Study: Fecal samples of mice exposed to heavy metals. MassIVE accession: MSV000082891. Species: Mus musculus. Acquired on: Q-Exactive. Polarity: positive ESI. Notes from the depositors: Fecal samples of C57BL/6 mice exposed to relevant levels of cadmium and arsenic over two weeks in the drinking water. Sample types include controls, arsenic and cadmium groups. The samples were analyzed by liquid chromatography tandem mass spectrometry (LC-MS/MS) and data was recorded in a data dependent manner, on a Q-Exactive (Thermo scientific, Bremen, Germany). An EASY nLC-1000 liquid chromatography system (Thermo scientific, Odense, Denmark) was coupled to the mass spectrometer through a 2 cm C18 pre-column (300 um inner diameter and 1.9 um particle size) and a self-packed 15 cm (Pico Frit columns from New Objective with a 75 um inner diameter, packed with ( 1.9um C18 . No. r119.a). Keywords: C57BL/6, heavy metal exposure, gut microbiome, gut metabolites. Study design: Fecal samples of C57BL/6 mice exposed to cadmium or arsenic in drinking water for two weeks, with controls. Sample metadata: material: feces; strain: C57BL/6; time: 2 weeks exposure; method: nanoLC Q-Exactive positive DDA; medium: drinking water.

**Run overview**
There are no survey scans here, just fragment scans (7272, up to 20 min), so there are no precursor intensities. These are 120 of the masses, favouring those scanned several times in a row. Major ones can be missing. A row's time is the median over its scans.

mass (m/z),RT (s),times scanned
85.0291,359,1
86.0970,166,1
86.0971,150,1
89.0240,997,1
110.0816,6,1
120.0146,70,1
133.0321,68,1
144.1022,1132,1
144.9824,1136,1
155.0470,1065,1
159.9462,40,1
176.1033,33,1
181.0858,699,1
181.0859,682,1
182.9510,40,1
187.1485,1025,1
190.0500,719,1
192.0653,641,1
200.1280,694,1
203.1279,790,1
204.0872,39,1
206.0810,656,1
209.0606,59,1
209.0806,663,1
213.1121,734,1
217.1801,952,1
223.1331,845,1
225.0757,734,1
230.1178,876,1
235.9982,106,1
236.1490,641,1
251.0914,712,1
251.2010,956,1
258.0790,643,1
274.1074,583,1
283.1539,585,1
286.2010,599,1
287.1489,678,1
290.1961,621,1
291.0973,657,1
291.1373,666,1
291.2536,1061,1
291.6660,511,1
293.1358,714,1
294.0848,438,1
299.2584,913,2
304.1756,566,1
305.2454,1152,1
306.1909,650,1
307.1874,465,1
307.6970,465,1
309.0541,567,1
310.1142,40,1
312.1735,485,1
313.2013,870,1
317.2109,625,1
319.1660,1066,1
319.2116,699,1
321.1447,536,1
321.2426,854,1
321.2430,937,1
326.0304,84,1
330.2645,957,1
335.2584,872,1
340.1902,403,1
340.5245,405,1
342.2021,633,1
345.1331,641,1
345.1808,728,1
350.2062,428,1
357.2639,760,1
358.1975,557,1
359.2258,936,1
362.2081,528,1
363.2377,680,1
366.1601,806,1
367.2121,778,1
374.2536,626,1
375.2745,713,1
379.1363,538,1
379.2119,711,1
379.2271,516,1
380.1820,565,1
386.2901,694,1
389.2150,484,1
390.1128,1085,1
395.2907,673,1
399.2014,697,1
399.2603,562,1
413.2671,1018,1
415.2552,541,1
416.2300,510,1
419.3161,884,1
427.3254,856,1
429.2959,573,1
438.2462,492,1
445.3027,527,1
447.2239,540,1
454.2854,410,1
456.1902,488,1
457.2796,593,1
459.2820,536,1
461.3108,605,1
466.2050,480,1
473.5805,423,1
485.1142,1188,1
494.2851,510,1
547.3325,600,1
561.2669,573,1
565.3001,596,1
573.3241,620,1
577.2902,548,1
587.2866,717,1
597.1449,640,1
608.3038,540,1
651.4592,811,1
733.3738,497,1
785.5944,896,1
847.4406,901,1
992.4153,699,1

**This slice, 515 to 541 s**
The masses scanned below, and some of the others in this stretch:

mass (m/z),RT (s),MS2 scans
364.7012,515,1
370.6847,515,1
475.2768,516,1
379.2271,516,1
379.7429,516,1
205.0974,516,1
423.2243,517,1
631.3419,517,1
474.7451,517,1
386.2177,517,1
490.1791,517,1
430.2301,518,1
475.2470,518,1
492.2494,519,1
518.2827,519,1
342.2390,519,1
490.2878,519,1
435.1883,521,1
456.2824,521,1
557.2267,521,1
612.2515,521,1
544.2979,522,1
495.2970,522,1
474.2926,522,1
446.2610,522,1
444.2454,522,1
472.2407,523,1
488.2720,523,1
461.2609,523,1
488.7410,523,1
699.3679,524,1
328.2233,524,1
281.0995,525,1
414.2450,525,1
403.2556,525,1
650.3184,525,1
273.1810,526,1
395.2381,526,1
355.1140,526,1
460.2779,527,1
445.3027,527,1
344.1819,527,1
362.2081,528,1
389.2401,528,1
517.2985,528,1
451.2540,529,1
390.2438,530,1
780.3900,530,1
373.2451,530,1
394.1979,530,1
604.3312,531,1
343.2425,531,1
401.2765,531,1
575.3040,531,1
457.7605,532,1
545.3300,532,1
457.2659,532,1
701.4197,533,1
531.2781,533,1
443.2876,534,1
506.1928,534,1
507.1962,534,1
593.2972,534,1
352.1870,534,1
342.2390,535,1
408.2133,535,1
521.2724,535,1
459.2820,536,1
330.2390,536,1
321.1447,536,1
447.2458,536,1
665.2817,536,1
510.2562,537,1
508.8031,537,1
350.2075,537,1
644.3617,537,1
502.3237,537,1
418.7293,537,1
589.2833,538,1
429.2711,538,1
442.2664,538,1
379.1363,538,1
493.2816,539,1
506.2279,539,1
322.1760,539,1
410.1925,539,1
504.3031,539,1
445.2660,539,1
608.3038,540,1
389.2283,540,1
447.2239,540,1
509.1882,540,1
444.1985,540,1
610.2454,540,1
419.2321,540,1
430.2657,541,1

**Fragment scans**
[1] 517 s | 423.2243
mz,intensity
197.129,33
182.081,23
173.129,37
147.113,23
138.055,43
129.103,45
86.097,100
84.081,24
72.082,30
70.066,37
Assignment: Ion C20H31N4O6+, likely [M+H]+ of C20H30N4O6; structure open.
Peak formulas, by exact mass: m/z 70.066 C4H8N+ | m/z 72.082 C4H10N+ | m/z 84.081 C5H10N+ | m/z 86.097 C5H12N+ | m/z 129.103 C6H13N2O+ | m/z 138.055 C7H8NO2+ | m/z 147.113 C6H15N2O2+ | m/z 173.129 C8H17N2O2+ | m/z 182.081 C9H12NO3+ | m/z 197.129 C10H17N2O2+
Ranked candidates for C20H30N4O6 [M+H]+: Gln-Leu-Tyr, CC(C)CC(NC(=O)C(N)CCC(N)=O)C(=O)NC(Cc1ccc(O)cc1)C(=O)O, p=0.05 | Leu-Gln-Tyr, CC(C)CC(N)C(=O)NC(CCC(N)=O)C(=O)NC(Cc1ccc(O)cc1)C(=O)O, p=0.04 | Ile-Gln-Tyr, CCC(C)C(N)C(=O)NC(CCC(N)=O)C(=O)NC(Cc1ccc(O)cc1)C(=O)O, p=0.03 | Gln-Ile-Tyr, CCC(C)C(NC(=O)C(N)CCC(N)=O)C(=O)NC(Cc1ccc(O)cc1)C(=O)O, p=0.03 | none of these, p=0.85

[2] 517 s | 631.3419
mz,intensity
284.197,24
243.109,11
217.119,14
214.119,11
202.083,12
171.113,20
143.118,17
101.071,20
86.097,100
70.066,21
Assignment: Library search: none. No formula scored well. Fragments with one fitting formula: 101.071 C4H9N2O+, 86.097 C5H12N+, 70.066 C4H8N+. Often a marker: 86.097 (leucine or isoleucine immonium), 70.066 (proline immonium); isomers are possible.

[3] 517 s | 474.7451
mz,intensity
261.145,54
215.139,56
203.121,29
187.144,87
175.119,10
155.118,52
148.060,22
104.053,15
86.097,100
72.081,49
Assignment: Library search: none. No formula scored well. Fragments with one fitting formula: 86.097 C5H12N+, 72.081 C4H10N+. Often a marker: 86.097 (leucine or isoleucine immonium); isomers are possible.

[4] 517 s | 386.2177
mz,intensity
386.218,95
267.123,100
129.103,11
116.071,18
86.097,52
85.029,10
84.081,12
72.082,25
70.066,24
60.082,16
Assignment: Tentative composition C19H32NO7+.
Peak formulas, by exact mass: m/z 60.082 C3H10N+ | m/z 70.066 C4H8N+ | m/z 72.082 C4H10N+ | m/z 84.081 C5H10N+ | m/z 85.029 C4H5O2+ | m/z 86.097 C5H12N+ | m/z 116.071 C5H10NO2+ | m/z 267.123 C14H19O5+ | m/z 386.218 C19H32NO7+ (precursor)

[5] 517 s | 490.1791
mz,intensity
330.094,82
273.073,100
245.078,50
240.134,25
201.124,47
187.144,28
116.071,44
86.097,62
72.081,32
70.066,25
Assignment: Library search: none. No formula scored well. Fragments with one fitting formula: 116.071 C5H10NO2+, 86.097 C5H12N+, 72.081 C4H10N+, 70.066 C4H8N+. Often a marker: 86.097 (leucine or isoleucine immonium), 70.066 (proline immonium); isomers are possible.

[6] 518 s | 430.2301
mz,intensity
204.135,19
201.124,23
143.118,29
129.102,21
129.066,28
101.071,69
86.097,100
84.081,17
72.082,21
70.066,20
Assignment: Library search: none. Formula candidates: C18H32N5O7+, score 0.12. Fragments with one fitting formula: 129.066 C5H9N2O2+, 101.071 C4H9N2O+, 86.097 C5H12N+, 84.081 C5H10N+, 72.082 C4H10N+, 70.066 C4H8N+. Often a marker: 86.097 (leucine or isoleucine immonium), 84.081 (lysine or pipecolate immonium), 70.066 (proline immonium); isomers are possible.

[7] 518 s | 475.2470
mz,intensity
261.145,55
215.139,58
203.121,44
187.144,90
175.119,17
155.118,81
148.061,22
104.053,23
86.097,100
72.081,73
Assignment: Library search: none. Formula candidates: C22H39N2O7S+, score 0.16. Fragments with one fitting formula: 86.097 C5H12N+, 72.081 C4H10N+. Often a marker: 86.097 (leucine or isoleucine immonium); isomers are possible.

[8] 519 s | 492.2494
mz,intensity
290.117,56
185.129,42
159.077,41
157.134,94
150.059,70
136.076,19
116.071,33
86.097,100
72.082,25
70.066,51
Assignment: Ion C20H38N5O7S+, likely [M+H]+ of C20H37N5O7S; structure open.
Peak formulas, by exact mass: m/z 70.066 C4H8N+ | m/z 72.082 C4H10N+ | m/z 86.097 C5H12N+ | m/z 116.071 C5H10NO2+ | m/z 136.076 C8H10NO+ | m/z 150.059 C5H12NO2S+ | m/z 157.134 C8H17N2O+ | m/z 159.077 C6H11N2O3+ | m/z 185.129 C9H17N2O2+ | m/z 290.117 C11H20N3O4S+

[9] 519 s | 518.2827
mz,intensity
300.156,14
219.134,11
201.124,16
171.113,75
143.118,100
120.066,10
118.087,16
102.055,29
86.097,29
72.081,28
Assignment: Ion C22H40N5O9+, likely [M+H]+ of C22H39N5O9; structure open.
Peak formulas, by exact mass: m/z 72.081 C4H10N+ | m/z 86.097 C5H12N+ | m/z 102.055 C4H8NO2+ | m/z 118.087 C5H12NO2+ | m/z 120.066 C4H10NO3+ | m/z 143.118 C7H15N2O+ | m/z 171.113 C8H15N2O2+ | m/z 201.124 C9H17N2O3+ | m/z 219.134 C9H19N2O4+ | m/z 300.156 C13H22N3O5+

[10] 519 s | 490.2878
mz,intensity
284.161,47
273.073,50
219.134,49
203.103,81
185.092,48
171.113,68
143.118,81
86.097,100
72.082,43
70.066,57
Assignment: Ion C21H40N5O8+, likely [M+H]+ of C21H39N5O8; structure open.
Peak formulas, by exact mass: m/z 70.066 C4H8N+ | m/z 72.082 C4H10N+ | m/z 86.097 C5H12N+ | m/z 143.118 C7H15N2O+ | m/z 171.113 C8H15N2O2+ | m/z 185.092 C8H13N2O3+ | m/z 203.103 C8H15N2O4+ | m/z 219.134 C9H19N2O4+ | m/z 273.073 C10H13N2O7+ | m/z 284.161 C13H22N3O4+

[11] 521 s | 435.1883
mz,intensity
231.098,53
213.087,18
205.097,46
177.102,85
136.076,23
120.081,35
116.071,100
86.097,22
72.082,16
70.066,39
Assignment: Ion C20H27N4O7+, likely [M+H]+ of C20H26N4O7; structure open. Likely class: Carboxylic acids and derivatives.
Peak formulas, by exact mass: m/z 70.066 C4H8N+ | m/z 72.082 C4H10N+ | m/z 86.097 C5H12N+ | m/z 116.071 C5H10NO2+ | m/z 120.081 C8H10N+ | m/z 136.076 C8H10NO+ | m/z 177.102 C10H13N2O+ | m/z 205.097 C11H13N2O2+ | m/z 213.087 C9H13N2O4+ | m/z 231.098 C9H15N2O5+
Ranked candidates for C20H26N4O7 [M+H]+: NCC(=O)NC(Cc1ccccc1)C(=O)NC(CC(=O)O)C(=O)N1CCCC1C(=O)O (in silico), p=0.22 | none of these, p=0.78

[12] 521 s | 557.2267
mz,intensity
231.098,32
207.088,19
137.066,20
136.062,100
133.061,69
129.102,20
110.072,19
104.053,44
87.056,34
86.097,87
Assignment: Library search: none. No formula scored well. Fragments with one fitting formula: 110.072 C5H8N3+, 87.056 C3H7N2O+, 86.097 C5H12N+. Often a marker: 110.072 (histidine immonium), 86.097 (leucine or isoleucine immonium); isomers are possible.

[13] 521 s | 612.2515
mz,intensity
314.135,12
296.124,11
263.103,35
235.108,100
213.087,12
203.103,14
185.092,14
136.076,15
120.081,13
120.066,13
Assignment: Ion C26H38N5O12+, likely [M+H]+ of C26H37N5O12; structure open.
Peak formulas, by exact mass: m/z 120.066 C4H10NO3+ | m/z 120.081 C8H10N+ | m/z 136.076 C8H10NO+ | m/z 185.092 C8H13N2O3+ | m/z 203.103 C8H15N2O4+ | m/z 213.087 C9H13N2O4+ | m/z 263.103 C13H15N2O4+ | m/z 296.124 C13H18N3O5+ | m/z 314.135 C13H20N3O6+
Ranked candidates for C26H37N5O12 [M+H]+: CC(O)C(NC(=O)C(NC(=O)C(CCC(=O)O)NC(=O)C(Cc1ccccc1)NC(=O)C(N)CC(=O)O)C(C)O)C(=O)O (in silico), p=0.15 | none of these, p=0.85

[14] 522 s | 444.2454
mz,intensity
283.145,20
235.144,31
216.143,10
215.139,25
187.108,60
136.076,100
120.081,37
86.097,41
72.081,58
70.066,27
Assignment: Tentative composition C19H34N5O7+. This scan alone may not settle the call.
Peak formulas, by exact mass: m/z 70.066 C4H8N+ | m/z 72.081 C4H10N+ | m/z 86.097 C5H12N+ | m/z 120.081 C8H10N+ | m/z 136.076 C8H10NO+ | m/z 187.108 C8H15N2O3+ | m/z 215.139 C10H19N2O3+ | m/z 235.144 C13H19N2O2+ | m/z 283.145 C17H19N2O2+

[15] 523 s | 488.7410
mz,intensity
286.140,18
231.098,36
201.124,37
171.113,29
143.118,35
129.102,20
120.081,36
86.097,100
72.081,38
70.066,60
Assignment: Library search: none. No formula scored well. Fragments with one fitting formula: 120.081 C8H10N+, 86.097 C5H12N+, 72.081 C4H10N+, 70.066 C4H8N+. Often a marker: 120.081 (phenylalanine immonium), 86.097 (leucine or isoleucine immonium), 70.066 (proline immonium); isomers are possible.

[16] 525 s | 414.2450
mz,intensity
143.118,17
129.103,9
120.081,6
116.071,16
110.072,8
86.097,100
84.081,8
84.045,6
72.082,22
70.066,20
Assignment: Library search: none. No formula scored well. Fragments with one fitting formula: 120.081 C8H10N+, 116.071 C5H10NO2+, 110.072 C5H8N3+, 86.097 C5H12N+, 84.081 C5H10N+, 84.045 C4H6NO+, 72.082 C4H10N+, 70.066 C4H8N+. Often a marker: 86.097 (leucine or isoleucine immonium), 70.066 (proline immonium); isomers are possible.

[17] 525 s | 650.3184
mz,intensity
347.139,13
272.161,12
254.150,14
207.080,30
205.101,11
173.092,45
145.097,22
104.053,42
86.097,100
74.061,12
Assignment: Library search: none. No formula scored well. Fragments with one fitting formula: 173.092 C7H13N2O3+, 145.097 C6H13N2O2+, 86.097 C5H12N+, 74.061 C3H8NO+. Often a marker: 86.097 (leucine or isoleucine immonium); isomers are possible.

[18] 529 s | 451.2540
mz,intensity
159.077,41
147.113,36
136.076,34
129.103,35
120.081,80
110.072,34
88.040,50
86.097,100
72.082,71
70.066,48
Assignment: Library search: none. No formula scored well. Fragments with one fitting formula: 159.077 C6H11N2O3+, 147.113 C6H15N2O2+, 120.081 C8H10N+, 110.072 C5H8N3+, 88.040 C3H6NO2+, 86.097 C5H12N+, 72.082 C4H10N+, 70.066 C4H8N+. Often a marker: 120.081 (phenylalanine immonium), 110.072 (histidine immonium), 86.097 (leucine or isoleucine immonium); isomers are possible.

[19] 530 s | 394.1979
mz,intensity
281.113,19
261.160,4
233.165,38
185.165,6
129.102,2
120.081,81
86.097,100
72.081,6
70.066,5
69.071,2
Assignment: [M+H]+ of C19H27N3O6; a weak lead is Ile-Phe-Asp, CCC(C)C(N)C(=O)NC(Cc1ccccc1)C(=O)NC(CC(=O)O)C(=O)O or something close to it.
Peak formulas, by exact mass: m/z 70.066 C4H8N+ | m/z 72.081 C4H10N+ | m/z 86.097 C5H12N+ | m/z 120.081 C8H10N+ | m/z 185.165 C10H21N2O+ | m/z 233.165 C14H21N2O+ | m/z 281.113 C13H17N2O5+

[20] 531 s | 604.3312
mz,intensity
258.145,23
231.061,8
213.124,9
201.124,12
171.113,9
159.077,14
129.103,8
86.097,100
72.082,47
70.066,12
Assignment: Tentative composition C25H46N7O10+. This ion alone may not settle the call.
Peak formulas, by exact mass: m/z 70.066 C4H8N+ | m/z 72.082 C4H10N+ | m/z 86.097 C5H12N+ | m/z 129.103 C6H13N2O+ | m/z 159.077 C6H11N2O3+ | m/z 171.113 C8H15N2O2+ | m/z 201.124 C9H17N2O3+ | m/z 213.124 C10H17N2O3+ | m/z 231.061 C8H11N2O6+

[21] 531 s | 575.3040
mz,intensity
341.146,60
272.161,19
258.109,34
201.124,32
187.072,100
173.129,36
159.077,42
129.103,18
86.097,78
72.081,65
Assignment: Ion C24H43N6O10+, likely [M+H]+ of C24H42N6O10; structure open.
Peak formulas, by exact mass: m/z 72.081 C4H10N+ | m/z 86.097 C5H12N+ | m/z 129.103 C6H13N2O+ | m/z 159.077 C6H11N2O3+ | m/z 173.129 C8H17N2O2+ | m/z 187.072 C7H11N2O4+ | m/z 201.124 C9H17N2O3+ | m/z 258.109 C10H16N3O5+ | m/z 272.161 C12H22N3O4+

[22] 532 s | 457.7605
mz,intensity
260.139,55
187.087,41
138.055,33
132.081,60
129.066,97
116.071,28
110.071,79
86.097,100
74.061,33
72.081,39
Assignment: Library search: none. No formula scored well. Fragments with one fitting formula: 132.081 C9H10N+, 129.066 C5H9N2O2+, 116.071 C5H10NO2+, 110.071 C5H8N3+, 86.097 C5H12N+, 74.061 C3H8NO+, 72.081 C4H10N+. Often a marker: 110.071 (histidine immonium), 86.097 (leucine or isoleucine immonium); isomers are possible.

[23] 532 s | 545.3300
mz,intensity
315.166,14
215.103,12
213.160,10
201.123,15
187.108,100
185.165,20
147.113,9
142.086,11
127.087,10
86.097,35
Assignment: Tentative composition C24H45N6O8+.
Peak formulas, by exact mass: m/z 86.097 C5H12N+ | m/z 127.087 C6H11N2O+ | m/z 142.086 C7H12NO2+ | m/z 147.113 C6H15N2O2+ | m/z 185.165 C10H21N2O+ | m/z 187.108 C8H15N2O3+ | m/z 201.123 C9H17N2O3+ | m/z 215.103 C9H15N2O4+ | m/z 315.166 C13H23N4O5+

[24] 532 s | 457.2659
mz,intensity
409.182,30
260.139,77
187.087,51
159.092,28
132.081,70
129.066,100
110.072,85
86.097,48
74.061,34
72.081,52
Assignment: Ion C21H37N4O7+, likely [M+H]+ of C21H36N4O7; structure open. This scan alone may not settle the call.
Peak formulas, by exact mass: m/z 72.081 C4H10N+ | m/z 74.061 C3H8NO+ | m/z 86.097 C5H12N+ | m/z 110.072 C5H8N3+ | m/z 129.066 C5H9N2O2+ | m/z 132.081 C9H10N+ | m/z 159.092 C10H11N2+ | m/z 187.087 C11H11N2O+
Ranked candidates for C21H36N4O7 [M+H]+: CC(C)CC(NC(=O)C1CCCN1)C(=O)NC(CCC(=O)O)C(=O)NC(C(=O)O)C(C)C (in silico), p=0.08 | CCC(C)C(NC(=O)C1CCCN1)C(=O)NC(CCC(=O)O)C(=O)NC(C(=O)O)C(C)C (in silico), p=0.05 | none of these, p=0.87

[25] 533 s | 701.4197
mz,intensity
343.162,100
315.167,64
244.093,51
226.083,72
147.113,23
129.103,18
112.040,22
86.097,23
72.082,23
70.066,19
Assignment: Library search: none. No formula scored well. Fragments with one fitting formula: 147.113 C6H15N2O2+, 112.040 C5H6NO2+, 86.097 C5H12N+, 72.082 C4H10N+, 70.066 C4H8N+. Often a marker: 70.066 (proline immonium); isomers are possible.

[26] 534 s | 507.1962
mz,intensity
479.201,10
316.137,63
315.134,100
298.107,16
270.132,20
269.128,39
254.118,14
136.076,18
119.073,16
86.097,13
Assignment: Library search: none. Formula candidates: C22H32N2NaO10+, score 0.21; C24H31N2O10+, score 0.18. Fragments with one fitting formula: 86.097 C5H12N+.

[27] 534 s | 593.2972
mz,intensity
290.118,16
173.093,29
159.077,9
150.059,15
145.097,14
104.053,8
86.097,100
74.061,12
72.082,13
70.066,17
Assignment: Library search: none. No formula scored well. Fragments with one fitting formula: 173.093 C7H13N2O3+, 159.077 C6H11N2O3+, 145.097 C6H13N2O2+, 86.097 C5H12N+, 74.061 C3H8NO+, 72.082 C4H10N+, 70.066 C4H8N+. Often a marker: 86.097 (leucine or isoleucine immonium), 70.066 (proline immonium); isomers are possible.

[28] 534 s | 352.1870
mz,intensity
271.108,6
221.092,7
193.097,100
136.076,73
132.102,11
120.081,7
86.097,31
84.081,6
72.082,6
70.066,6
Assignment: [M+H]+ of C17H25N3O5; a weak lead is Tyr-Gly-Leu, CC(C)CC(NC(=O)CNC(=O)C(N)Cc1ccc(O)cc1)C(=O)O or something close to it.
Peak formulas, by exact mass: m/z 70.066 C4H8N+ | m/z 72.082 C4H10N+ | m/z 84.081 C5H10N+ | m/z 86.097 C5H12N+ | m/z 120.081 C8H10N+ | m/z 132.102 C6H14NO2+ | m/z 136.076 C8H10NO+ | m/z 193.097 C10H13N2O2+ | m/z 221.092 C11H13N2O3+ | m/z 271.108 C15H15N2O3+
Ranked candidates for C17H25N3O5 [M+H]+: Tyr-Gly-Leu, CC(C)CC(NC(=O)CNC(=O)C(N)Cc1ccc(O)cc1)C(=O)O, p=0.23 | Tyr-Gly-Ile, CCC(C)C(NC(=O)CNC(=O)C(N)Cc1ccc(O)cc1)C(=O)O, p=0.07 | none of these, p=0.70

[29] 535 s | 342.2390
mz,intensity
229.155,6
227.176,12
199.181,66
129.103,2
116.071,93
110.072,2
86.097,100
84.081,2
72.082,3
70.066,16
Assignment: [M+H]+ of C17H31N3O4; a weak lead is Ile-Ile-Pro, CCC(C)C(N)C(=O)NC(C(=O)N1CCCC1C(=O)O)C(C)CC or something close to it. Likely class: Carboxylic acids and derivatives.
Peak formulas, by exact mass: m/z 70.066 C4H8N+ | m/z 86.097 C5H12N+ | m/z 116.071 C5H10NO2+ | m/z 199.181 C11H23N2O+ | m/z 227.176 C12H23N2O2+ | m/z 229.155 C11H21N2O3+
Ranked candidates for C17H31N3O4 [M+H]+: Ile-Ile-Pro, CCC(C)C(N)C(=O)NC(C(=O)N1CCCC1C(=O)O)C(C)CC, p=0.23 | Ile-Leu-Pro, CCC(C)C(N)C(=O)NC(CC(C)C)C(=O)N1CCCC1C(=O)O, p=0.08 | Leu-Ile-Pro, CCC(C)C(NC(=O)C(N)CC(C)C)C(=O)N1CCCC1C(=O)O, p=0.05 | Leu-Leu-Pro, CC(C)CC(N)C(=O)NC(CC(C)C)C(=O)N1CCCC1C(=O)O, p=0.05 | none of these, p=0.59

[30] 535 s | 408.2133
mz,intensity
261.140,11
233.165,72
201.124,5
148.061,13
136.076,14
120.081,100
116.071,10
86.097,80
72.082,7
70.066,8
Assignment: Ion C20H30N3O6+, likely [M+H]+ of C20H29N3O6; structure open.
Peak formulas, by exact mass: m/z 70.066 C4H8N+ | m/z 72.082 C4H10N+ | m/z 86.097 C5H12N+ | m/z 116.071 C5H10NO2+ | m/z 120.081 C8H10N+ | m/z 136.076 C8H10NO+ | m/z 148.061 C5H10NO4+ | m/z 201.124 C9H17N2O3+ | m/z 233.165 C14H21N2O+ | m/z 261.140 C18H17N2+
Ranked candidates for C20H29N3O6 [M+H]+: Ile-Phe-Glu, CCC(C)C(N)C(=O)NC(Cc1ccccc1)C(=O)NC(CCC(=O)O)C(=O)O, p=0.17 | Leu-Phe-Glu, CC(C)CC(N)C(=O)NC(Cc1ccccc1)C(=O)NC(CCC(=O)O)C(=O)O, p=0.12 | none of these, p=0.71

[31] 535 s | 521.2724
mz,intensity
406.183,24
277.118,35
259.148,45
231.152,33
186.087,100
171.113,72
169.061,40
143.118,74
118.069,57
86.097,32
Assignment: Ion C24H37N6O7+, likely [M+H]+ of C24H36N6O7; structure open.
Peak formulas, by exact mass: m/z 86.097 C5H12N+ | m/z 143.118 C7H15N2O+ | m/z 169.061 C7H9N2O3+ | m/z 171.113 C8H15N2O2+ | m/z 186.087 C7H12N3O3+ | m/z 277.118 C14H17N2O4+

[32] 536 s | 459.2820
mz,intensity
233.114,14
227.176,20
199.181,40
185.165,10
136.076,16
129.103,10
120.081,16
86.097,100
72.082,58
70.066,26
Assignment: Tentative composition C21H39N4O7+.
Peak formulas, by exact mass: m/z 70.066 C4H8N+ | m/z 72.082 C4H10N+ | m/z 86.097 C5H12N+ | m/z 120.081 C8H10N+ | m/z 129.103 C6H13N2O+ | m/z 136.076 C8H10NO+ | m/z 185.165 C10H21N2O+ | m/z 199.181 C11H23N2O+ | m/z 227.176 C12H23N2O2+ | m/z 233.114 C9H17N2O5+

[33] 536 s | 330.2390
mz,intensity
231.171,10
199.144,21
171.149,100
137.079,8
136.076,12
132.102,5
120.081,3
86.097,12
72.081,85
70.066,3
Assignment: Ion C16H32N3O4+, likely [M+H]+ of C16H31N3O4; structure open.
Peak formulas, by exact mass: m/z 72.081 C4H10N+ | m/z 86.097 C5H12N+ | m/z 132.102 C6H14NO2+ | m/z 136.076 C8H10NO+ | m/z 171.149 C9H19N2O+ | m/z 199.144 C10H19N2O2+ | m/z 231.171 C11H23N2O3+ (C5H9NO lost)
Ranked candidates for C16H31N3O4 [M+H]+: Val-Val-Leu, CC(C)CC(NC(=O)C(NC(=O)C(N)C(C)C)C(C)C)C(=O)O, p=0.29 | Val-Val-Ile, CCC(C)C(NC(=O)C(NC(=O)C(N)C(C)C)C(C)C)C(=O)O, p=0.18 | none of these, p=0.53

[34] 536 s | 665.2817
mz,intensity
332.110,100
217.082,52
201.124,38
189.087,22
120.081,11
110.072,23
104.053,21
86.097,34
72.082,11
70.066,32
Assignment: Ion C29H41N6O12+, likely [M+H]+ of C29H40N6O12; structure open. This scan alone may not settle the call.
Peak formulas, by exact mass: m/z 70.066 C4H8N+ | m/z 72.082 C4H10N+ | m/z 86.097 C5H12N+ | m/z 110.072 C5H8N3+ | m/z 120.081 C8H10N+ | m/z 189.087 C7H13N2O4+ | m/z 201.124 C9H17N2O3+ | m/z 217.082 C8H13N2O5+
Ranked candidates for C29H40N6O12 [M+H]+: CC(O)C(NC(=O)C1CCCN1C(=O)C(Cc1ccccc1)NC(=O)C(CCC(=O)O)NC(=O)CNC(=O)C(N)CC(=O)O)C(=O)O (in silico), p=0.11 | none of these, p=0.89

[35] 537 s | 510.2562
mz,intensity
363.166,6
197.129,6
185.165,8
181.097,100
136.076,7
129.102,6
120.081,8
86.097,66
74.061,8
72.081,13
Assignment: Tentative composition C23H36N5O8+.
Peak formulas, by exact mass: m/z 72.081 C4H10N+ | m/z 74.061 C3H8NO+ | m/z 86.097 C5H12N+ | m/z 120.081 C8H10N+ | m/z 129.102 C6H13N2O+ | m/z 136.076 C8H10NO+ | m/z 181.097 C9H13N2O2+ | m/z 185.165 C10H21N2O+ | m/z 197.129 C10H17N2O2+ | m/z 363.166 C17H23N4O5+

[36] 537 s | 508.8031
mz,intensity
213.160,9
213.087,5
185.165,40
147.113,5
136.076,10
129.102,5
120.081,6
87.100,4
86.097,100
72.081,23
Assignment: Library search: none. No formula scored well. Fragments with one fitting formula: 147.113 C6H15N2O2+, 120.081 C8H10N+, 86.097 C5H12N+, 72.081 C4H10N+. Often a marker: 86.097 (leucine or isoleucine immonium); isomers are possible.

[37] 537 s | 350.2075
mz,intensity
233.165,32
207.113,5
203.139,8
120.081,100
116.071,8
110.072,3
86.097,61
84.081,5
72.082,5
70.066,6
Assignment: [M+H]+ of C18H27N3O4; a weak lead is Phe-Ile-Ala, CCC(C)C(NC(=O)C(N)Cc1ccccc1)C(=O)NC(C)C(=O)O or something close to it. Likely class: Polypeptides.
Peak formulas, by exact mass: m/z 70.066 C4H8N+ | m/z 72.082 C4H10N+ | m/z 84.081 C5H10N+ | m/z 86.097 C5H12N+ | m/z 116.071 C5H10NO2+ | m/z 120.081 C8H10N+ | m/z 203.139 C9H19N2O3+ | m/z 207.113 C11H15N2O2+ | m/z 233.165 C14H21N2O+
Ranked candidates for C18H27N3O4 [M+H]+: Phe-Ile-Ala, CCC(C)C(NC(=O)C(N)Cc1ccccc1)C(=O)NC(C)C(=O)O, p=0.06 | Leu-Phe-Ala, CC(C)CC(N)C(=O)NC(Cc1ccccc1)C(=O)NC(C)C(=O)O, p=0.06 | Ile-Phe-Ala, CCC(C)C(N)C(=O)NC(Cc1ccccc1)C(=O)NC(C)C(=O)O, p=0.04 | Phe-Ala-Ile, CCC(C)C(NC(=O)C(C)NC(=O)C(N)Cc1ccccc1)C(=O)O, p=0.03 | none of these, p=0.81

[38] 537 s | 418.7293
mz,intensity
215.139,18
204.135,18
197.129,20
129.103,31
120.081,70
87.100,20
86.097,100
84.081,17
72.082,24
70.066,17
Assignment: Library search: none. No formula scored well. Fragments with one fitting formula: 120.081 C8H10N+, 86.097 C5H12N+, 84.081 C5H10N+, 72.082 C4H10N+, 70.066 C4H8N+. Often a marker: 120.081 (phenylalanine immonium), 86.097 (leucine or isoleucine immonium), 84.081 (lysine or pipecolate immonium); isomers are possible.

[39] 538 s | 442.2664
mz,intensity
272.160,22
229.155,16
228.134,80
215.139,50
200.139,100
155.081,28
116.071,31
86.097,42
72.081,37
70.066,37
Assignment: Ion C20H36N5O6+, likely [M+H]+ of C20H35N5O6; structure open.
Peak formulas, by exact mass: m/z 70.066 C4H8N+ | m/z 72.081 C4H10N+ | m/z 86.097 C5H12N+ | m/z 116.071 C5H10NO2+ | m/z 155.081 C7H11N2O2+ | m/z 200.139 C9H18N3O2+ | m/z 229.155 C11H21N2O3+ | m/z 272.160 C12H22N3O4+
Ranked candidates for C20H35N5O6 [M+H]+: CCC(C)C(NC(=O)C(N)CC(N)=O)C(=O)NC(C(=O)N1CCCC1C(=O)O)C(C)C (in silico), p=0.10 | CC(C)CC(NC(=O)C(N)CC(N)=O)C(=O)NC(C(=O)N1CCCC1C(=O)O)C(C)C (in silico), p=0.03 | none of these, p=0.87

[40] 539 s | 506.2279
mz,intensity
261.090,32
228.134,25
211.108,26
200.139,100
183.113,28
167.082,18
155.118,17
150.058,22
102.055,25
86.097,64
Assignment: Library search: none. No formula scored well. Fragments with one fitting formula: 102.055 C4H8NO2+, 86.097 C5H12N+. Often a marker: 86.097 (leucine or isoleucine immonium); isomers are possible.

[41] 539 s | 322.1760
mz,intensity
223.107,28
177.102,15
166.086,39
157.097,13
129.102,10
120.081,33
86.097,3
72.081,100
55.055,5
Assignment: [M+H]+ of C16H23N3O4; a weak lead is Val-Gly-Phe, CC(C)C(N)C(=O)NCC(=O)NC(Cc1ccccc1)C(=O)O or something close to it.
Peak formulas, by exact mass: m/z 55.055 C4H7+ | m/z 72.081 C4H10N+ | m/z 120.081 C8H10N+ | m/z 129.102 C6H13N2O+ | m/z 157.097 C7H13N2O2+ | m/z 166.086 C9H12NO2+ | m/z 177.102 C10H13N2O+

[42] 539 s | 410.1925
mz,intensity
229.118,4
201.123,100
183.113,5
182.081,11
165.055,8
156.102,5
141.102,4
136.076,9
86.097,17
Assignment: [M+H]+ of C19H27N3O7; a weak lead is Asp-Ile-Tyr, CCC(C)C(NC(=O)C(N)CC(=O)O)C(=O)NC(Cc1ccc(O)cc1)C(=O)O or something close to it.
Peak formulas, by exact mass: m/z 86.097 C5H12N+ | m/z 136.076 C8H10NO+ | m/z 141.102 C7H13N2O+ | m/z 156.102 C8H14NO2+ | m/z 165.055 C9H9O3+ | m/z 182.081 C9H12NO3+ | m/z 183.113 C9H15N2O2+ | m/z 201.123 C9H17N2O3+
Ranked candidates for C19H27N3O7 [M+H]+: Asp-Ile-Tyr, CCC(C)C(NC(=O)C(N)CC(=O)O)C(=O)NC(Cc1ccc(O)cc1)C(=O)O, p=0.32 | Asp-Leu-Tyr, CC(C)CC(NC(=O)C(N)CC(=O)O)C(=O)NC(Cc1ccc(O)cc1)C(=O)O, p=0.08 | none of these, p=0.60

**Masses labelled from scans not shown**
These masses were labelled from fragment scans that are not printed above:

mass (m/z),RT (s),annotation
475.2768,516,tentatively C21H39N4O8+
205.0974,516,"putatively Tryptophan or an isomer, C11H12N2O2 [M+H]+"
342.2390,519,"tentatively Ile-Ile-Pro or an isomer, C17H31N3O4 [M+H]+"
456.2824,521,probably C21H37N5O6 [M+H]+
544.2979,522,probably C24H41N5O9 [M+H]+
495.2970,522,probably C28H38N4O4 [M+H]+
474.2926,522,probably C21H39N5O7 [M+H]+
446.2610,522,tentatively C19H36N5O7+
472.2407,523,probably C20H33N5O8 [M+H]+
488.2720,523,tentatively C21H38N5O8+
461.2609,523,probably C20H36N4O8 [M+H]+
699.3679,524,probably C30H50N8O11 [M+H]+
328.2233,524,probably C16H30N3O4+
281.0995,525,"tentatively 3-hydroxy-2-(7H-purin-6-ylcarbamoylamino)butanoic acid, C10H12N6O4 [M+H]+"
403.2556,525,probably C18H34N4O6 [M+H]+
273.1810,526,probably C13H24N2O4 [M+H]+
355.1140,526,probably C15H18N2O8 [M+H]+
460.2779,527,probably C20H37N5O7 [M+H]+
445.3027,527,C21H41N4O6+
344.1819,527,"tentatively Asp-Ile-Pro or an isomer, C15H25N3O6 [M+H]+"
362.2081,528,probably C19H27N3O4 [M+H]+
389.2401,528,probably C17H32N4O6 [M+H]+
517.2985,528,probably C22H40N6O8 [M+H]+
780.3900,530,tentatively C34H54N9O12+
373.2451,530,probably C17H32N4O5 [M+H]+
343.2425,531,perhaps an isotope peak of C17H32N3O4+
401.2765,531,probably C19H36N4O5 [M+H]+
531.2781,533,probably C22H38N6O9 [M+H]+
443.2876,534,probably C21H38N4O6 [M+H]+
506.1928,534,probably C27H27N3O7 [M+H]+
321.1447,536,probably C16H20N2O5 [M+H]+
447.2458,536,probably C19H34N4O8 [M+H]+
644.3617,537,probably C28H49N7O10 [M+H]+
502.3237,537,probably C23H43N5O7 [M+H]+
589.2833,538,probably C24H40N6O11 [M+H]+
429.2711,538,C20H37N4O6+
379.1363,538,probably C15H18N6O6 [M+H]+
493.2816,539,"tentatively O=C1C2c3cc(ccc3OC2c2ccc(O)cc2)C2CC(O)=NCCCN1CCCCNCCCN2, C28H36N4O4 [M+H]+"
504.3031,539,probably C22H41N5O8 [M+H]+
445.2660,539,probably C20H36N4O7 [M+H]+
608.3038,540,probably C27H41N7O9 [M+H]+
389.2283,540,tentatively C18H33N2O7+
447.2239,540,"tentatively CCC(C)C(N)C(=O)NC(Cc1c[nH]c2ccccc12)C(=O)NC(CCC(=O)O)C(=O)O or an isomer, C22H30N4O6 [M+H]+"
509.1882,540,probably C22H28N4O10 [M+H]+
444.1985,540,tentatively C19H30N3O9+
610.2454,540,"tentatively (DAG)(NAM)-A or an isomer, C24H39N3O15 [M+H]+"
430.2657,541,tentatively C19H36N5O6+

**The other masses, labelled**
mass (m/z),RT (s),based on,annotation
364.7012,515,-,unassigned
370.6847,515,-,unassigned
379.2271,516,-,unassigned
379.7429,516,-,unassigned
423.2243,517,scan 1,probably C20H30N4O6 [M+H]+
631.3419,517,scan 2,unassigned
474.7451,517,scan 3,unassigned
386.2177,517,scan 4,tentatively C19H32NO7+
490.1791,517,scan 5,unassigned
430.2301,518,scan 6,unassigned
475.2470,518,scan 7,unassigned
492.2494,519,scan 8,probably C20H37N5O7S [M+H]+
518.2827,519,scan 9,probably C22H39N5O9 [M+H]+
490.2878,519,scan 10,probably C21H39N5O8 [M+H]+
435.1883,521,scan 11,probably C20H26N4O7 [M+H]+
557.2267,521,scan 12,unassigned
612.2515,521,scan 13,probably C26H37N5O12 [M+H]+
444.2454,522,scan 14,tentatively C19H34N5O7+
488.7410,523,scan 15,unassigned
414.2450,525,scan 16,unassigned
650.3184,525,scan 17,unassigned
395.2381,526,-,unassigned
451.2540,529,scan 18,unassigned
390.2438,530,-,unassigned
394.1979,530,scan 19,"tentatively Ile-Phe-Asp or an isomer, C19H27N3O6 [M+H]+"
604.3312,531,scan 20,tentatively C25H46N7O10+
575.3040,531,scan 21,probably C24H42N6O10 [M+H]+
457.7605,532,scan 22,unassigned
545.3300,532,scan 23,tentatively C24H45N6O8+
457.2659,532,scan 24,probably C21H36N4O7 [M+H]+
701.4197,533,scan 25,unassigned
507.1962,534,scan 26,unassigned
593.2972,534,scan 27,unassigned
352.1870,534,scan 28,"tentatively Tyr-Gly-Leu or an isomer, C17H25N3O5 [M+H]+"
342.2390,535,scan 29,"tentatively Ile-Ile-Pro or an isomer, C17H31N3O4 [M+H]+"
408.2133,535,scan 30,probably C20H29N3O6 [M+H]+
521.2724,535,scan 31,probably C24H36N6O7 [M+H]+
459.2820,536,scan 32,tentatively C21H39N4O7+
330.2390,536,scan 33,probably C16H31N3O4 [M+H]+
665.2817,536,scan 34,probably C29H40N6O12 [M+H]+
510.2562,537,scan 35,tentatively C23H36N5O8+
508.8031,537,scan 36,unassigned
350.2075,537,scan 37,"tentatively Phe-Ile-Ala or an isomer, C18H27N3O4 [M+H]+"
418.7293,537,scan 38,unassigned
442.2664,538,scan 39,probably C20H35N5O6 [M+H]+
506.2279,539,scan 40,unassigned
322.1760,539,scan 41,"tentatively Val-Gly-Phe or an isomer, C16H23N3O4 [M+H]+"
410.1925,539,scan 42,"tentatively Asp-Ile-Tyr or an isomer, C19H27N3O7 [M+H]+"
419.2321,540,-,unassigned